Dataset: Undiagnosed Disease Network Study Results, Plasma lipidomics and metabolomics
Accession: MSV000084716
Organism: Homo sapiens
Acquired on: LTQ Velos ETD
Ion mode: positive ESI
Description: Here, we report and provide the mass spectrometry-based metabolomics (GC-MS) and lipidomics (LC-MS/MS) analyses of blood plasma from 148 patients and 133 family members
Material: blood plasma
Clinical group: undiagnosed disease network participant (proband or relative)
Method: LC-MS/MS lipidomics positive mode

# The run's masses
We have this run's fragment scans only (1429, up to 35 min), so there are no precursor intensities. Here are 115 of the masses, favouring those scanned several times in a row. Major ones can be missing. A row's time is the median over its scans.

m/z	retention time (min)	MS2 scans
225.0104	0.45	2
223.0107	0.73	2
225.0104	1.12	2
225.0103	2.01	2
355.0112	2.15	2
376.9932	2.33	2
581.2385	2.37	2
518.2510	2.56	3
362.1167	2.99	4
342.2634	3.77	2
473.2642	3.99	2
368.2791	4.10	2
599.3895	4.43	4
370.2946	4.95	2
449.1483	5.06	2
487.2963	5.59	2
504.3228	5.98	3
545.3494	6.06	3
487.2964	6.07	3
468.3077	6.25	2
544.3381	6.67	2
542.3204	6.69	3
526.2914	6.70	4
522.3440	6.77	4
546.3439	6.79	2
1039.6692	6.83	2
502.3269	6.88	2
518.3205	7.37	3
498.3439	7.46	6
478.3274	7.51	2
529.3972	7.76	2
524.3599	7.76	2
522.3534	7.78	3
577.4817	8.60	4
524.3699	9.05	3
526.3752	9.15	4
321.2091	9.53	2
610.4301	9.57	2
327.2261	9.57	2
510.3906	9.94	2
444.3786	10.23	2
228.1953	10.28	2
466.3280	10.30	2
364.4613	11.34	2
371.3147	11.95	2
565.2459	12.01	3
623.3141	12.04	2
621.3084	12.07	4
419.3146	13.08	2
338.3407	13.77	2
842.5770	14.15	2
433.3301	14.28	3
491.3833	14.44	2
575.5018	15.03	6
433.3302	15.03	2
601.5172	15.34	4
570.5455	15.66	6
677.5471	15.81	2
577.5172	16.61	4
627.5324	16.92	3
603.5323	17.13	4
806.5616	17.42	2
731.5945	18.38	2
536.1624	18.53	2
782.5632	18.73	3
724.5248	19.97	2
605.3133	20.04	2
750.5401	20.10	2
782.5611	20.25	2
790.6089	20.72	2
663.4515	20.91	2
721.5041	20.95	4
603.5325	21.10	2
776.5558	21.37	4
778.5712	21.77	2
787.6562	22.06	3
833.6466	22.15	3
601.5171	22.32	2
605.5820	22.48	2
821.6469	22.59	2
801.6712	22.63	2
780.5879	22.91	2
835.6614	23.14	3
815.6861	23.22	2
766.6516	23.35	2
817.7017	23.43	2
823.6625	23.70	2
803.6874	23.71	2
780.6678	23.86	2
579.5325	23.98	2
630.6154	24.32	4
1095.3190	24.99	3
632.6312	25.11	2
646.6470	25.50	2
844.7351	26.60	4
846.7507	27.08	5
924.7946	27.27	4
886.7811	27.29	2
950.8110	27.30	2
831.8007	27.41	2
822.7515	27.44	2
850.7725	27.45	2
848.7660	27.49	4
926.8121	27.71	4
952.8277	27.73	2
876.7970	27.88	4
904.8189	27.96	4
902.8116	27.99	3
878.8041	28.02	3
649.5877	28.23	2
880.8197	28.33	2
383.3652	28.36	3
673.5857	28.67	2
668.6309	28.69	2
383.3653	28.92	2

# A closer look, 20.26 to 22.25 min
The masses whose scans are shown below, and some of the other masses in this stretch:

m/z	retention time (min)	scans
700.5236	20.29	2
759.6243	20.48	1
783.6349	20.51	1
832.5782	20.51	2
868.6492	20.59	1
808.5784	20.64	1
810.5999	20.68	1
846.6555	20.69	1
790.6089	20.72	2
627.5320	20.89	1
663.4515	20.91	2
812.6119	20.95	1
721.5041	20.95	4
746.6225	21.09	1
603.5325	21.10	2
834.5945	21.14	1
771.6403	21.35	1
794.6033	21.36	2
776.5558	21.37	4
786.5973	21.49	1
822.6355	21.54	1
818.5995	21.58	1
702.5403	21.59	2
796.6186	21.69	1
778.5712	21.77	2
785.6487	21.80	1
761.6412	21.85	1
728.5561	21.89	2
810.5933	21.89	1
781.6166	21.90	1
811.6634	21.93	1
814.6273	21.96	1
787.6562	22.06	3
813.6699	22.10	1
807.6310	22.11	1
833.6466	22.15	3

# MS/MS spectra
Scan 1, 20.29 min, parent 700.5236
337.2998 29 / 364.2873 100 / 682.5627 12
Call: Ion formula probably C39H75NO7P+. This scan alone may not settle the call. Confidence 0.73.

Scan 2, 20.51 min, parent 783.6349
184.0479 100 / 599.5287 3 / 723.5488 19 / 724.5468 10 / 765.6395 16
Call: Ion formula probably C45H88N2O6P+. This scan alone may not settle the call.

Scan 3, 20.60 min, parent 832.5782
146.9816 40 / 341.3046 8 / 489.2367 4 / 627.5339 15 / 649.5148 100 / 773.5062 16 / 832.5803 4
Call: Tentatively the lipid PC 38:4 (C46H84NO8P, [M+Na]+). Confidence 0.50.
Peak formulas, by exact mass:
  m/z 146.9816 C2H5NaO4P+
  m/z 341.3046 C21H41O3+
  m/z 489.2367 C25H39NaO6P+
  m/z 773.5062 C43H75NaO8P+ loss of C3H9N
  m/z 832.5803 C46H84NNaO8P+ (precursor)

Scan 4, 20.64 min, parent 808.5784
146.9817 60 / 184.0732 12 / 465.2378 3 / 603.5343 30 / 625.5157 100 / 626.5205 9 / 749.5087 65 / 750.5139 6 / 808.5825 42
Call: Composition C44H84NNaO8P+; not identified further. Confidence 0.95. Class: Glycerophospholipids.
Peak formulas, by exact mass:
  m/z 146.9817 C2H5NaO4P+
  m/z 749.5087 C41H75NaO8P+ loss of C3H9N
  m/z 808.5825 C44H84NNaO8P+ (precursor)

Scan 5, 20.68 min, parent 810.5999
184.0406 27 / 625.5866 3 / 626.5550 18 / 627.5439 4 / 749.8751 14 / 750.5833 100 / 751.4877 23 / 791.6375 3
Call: Ion formula probably C46H85NO8P+.

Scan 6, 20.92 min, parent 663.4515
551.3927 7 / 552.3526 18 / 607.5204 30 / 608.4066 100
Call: Composition C42H64O4P+; not identified further. This scan alone may not settle the call. Some main peaks are unassigned, so the spectrum may be mixed.

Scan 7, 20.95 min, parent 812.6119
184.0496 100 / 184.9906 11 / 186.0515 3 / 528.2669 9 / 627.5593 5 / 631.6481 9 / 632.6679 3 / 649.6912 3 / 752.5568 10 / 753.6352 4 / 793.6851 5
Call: Ion formula probably C46H87NO8P+. This scan alone may not settle the call. Confidence 0.75.
Peak formulas, by exact mass:
  m/z 752.5568 C43H79NO7P+ loss of C3H8O

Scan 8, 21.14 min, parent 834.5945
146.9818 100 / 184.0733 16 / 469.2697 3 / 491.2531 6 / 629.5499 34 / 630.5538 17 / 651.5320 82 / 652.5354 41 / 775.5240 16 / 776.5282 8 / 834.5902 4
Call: Ion formula probably C46H86NNaO8P+. Confidence 0.59. Class: Glycerophospholipids.
Peak formulas, by exact mass:
  m/z 146.9818 C2H5NaO4P+
  m/z 491.2531 C25H41NaO6P+
  m/z 652.5354 C37H76NNaO4P+
  m/z 775.5240 C43H77NaO8P+ loss of C3H9N
  m/z 834.5902 C46H86NNaO8P+ (precursor)

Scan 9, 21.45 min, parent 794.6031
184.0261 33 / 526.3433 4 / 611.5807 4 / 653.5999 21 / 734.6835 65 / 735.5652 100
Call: Ion formula probably C46H85NO7P+. This scan alone may not settle the call. Confidence 0.75.
Peak formulas, by exact mass:
  m/z 653.5999 C41H82O3P+
  m/z 735.5652 C44H80O6P+ loss of C2H5NO

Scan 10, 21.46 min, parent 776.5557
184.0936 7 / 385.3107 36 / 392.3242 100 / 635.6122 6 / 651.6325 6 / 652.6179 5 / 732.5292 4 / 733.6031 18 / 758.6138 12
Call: Ion formula probably C45H79NO7P+. This scan alone may not settle the call.

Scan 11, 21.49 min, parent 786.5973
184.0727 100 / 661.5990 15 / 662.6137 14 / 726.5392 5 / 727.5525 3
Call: PC 36:2, C44H84NO8P, [M+H]+; phosphatidylcholine by its class-specific fragments.
Peak formulas, by exact mass:
  m/z 184.0727 C5H15NO4P+
  m/z 726.5392 C41H77NO7P+ loss of C3H8O

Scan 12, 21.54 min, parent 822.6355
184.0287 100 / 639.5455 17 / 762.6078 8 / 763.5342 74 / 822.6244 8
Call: Ion formula probably C48H89NO7P+. This scan alone may not settle the call. Confidence 0.79.
Peak formulas, by exact mass:
  m/z 184.0287 C8H9O3P+•

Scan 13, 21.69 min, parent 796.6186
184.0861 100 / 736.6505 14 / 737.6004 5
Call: Ion formula probably C46H87NO7P+. Confidence 0.84. Class: Glycerophospholipids. This scan alone may not settle the call.

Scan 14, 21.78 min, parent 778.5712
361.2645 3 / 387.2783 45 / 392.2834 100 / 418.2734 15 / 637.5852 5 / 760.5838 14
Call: Ion formula probably C45H81NO7P+.

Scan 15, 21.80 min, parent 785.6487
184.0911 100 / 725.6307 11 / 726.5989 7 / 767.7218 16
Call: Ion formula probably C45H90N2O6P+. This scan alone may not settle the call. Some main peaks are unassigned, so the spectrum may be mixed.

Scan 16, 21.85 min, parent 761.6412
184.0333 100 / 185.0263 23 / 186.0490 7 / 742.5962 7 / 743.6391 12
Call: Ion formula probably C43H88N2O6P+. What was isolated is the M+2 isotope of that ion.

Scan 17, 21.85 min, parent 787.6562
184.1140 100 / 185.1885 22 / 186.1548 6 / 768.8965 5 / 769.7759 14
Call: Ion formula probably C45H90N2O6P+. What was isolated is the M+2 isotope of that ion.

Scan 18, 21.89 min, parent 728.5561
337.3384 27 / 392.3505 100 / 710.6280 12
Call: Ion formula probably C41H79NO7P+. This scan alone may not settle the call. Confidence 0.84.
Peak formulas, by exact mass:
  m/z 392.3505 C25H46NO2+

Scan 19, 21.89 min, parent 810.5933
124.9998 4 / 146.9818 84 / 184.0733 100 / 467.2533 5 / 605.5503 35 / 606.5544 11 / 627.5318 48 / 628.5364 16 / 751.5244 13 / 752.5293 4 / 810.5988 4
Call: Ion formula probably C44H86NNaO8P+. This scan alone may not settle the call. Confidence 0.89.
Peak formulas, by exact mass:
  m/z 146.9818 C2H5NaO4P+
  m/z 467.2533 C23H41NaO6P+
  m/z 751.5244 C41H77NaO8P+ loss of C3H9N
  m/z 810.5988 C44H86NNaO8P+ (precursor)

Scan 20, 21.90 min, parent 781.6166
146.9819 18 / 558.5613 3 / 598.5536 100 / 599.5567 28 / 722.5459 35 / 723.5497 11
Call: Ion C43H87N2NaO6P+, likely [M+Na]+ of C43H87N2O6P; structure open. Confidence 0.90. Class: Sphingolipids.
Peak formulas, by exact mass:
  m/z 146.9819 C2H5NaO4P+
  m/z 722.5459 C40H78NNaO6P+ loss of C3H9N

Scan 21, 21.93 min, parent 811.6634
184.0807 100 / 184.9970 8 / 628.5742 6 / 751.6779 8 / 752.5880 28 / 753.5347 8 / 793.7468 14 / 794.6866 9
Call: Ion formula probably C47H92N2O6P+. This scan alone may not settle the call.

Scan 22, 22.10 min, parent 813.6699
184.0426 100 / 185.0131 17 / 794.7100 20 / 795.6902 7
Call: Ion formula probably C45H93N2NaO6P+. What was isolated is the M+2 isotope of that ion. Confidence 0.53.

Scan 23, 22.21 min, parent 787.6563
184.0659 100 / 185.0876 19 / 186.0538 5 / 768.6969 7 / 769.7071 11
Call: Ion formula probably C45H90N2O6P+. What was isolated is the M+2 isotope of that ion.

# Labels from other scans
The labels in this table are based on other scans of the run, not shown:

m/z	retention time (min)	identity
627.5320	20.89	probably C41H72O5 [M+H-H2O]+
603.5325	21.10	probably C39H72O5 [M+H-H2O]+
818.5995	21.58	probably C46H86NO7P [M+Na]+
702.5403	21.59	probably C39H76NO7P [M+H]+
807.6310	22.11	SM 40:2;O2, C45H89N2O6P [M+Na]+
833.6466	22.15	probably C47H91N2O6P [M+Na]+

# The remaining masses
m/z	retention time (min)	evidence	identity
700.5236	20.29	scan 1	tentatively C39H75NO7P+
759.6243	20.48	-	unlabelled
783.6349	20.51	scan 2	tentatively C45H88N2O6P+
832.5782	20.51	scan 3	tentatively PC 38:4, C46H84NO8P [M+Na]+
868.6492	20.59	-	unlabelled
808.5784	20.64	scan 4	C44H84NNaO8P+
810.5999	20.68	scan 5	tentatively C46H85NO8P+
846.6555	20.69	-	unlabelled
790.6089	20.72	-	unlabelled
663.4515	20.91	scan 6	probably C42H64O4P+ (the spectrum may be mixed)
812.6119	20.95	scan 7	tentatively C46H87NO8P+
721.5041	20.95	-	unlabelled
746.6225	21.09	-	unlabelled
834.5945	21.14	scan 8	tentatively C46H86NNaO8P+
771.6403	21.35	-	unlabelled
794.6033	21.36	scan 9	tentatively C46H85NO7P+
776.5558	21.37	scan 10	tentatively C45H79NO7P+
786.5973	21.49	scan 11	PC 36:2, C44H84NO8P [M+H]+
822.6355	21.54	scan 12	tentatively C48H89NO7P+
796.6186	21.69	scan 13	tentatively C46H87NO7P+
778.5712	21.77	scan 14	tentatively C45H81NO7P+
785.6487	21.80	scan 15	tentatively C45H90N2O6P+ (the spectrum may be mixed)
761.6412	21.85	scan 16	perhaps an isotope peak of C43H88N2O6P+
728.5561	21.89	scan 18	tentatively C41H79NO7P+
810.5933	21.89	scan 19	tentatively C44H86NNaO8P+
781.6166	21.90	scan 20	probably C43H87N2O6P [M+Na]+
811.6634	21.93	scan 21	tentatively C47H92N2O6P+
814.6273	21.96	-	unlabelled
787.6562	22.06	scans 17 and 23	perhaps an isotope peak of C45H90N2O6P+
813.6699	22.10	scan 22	perhaps an isotope peak of C45H93N2NaO6P+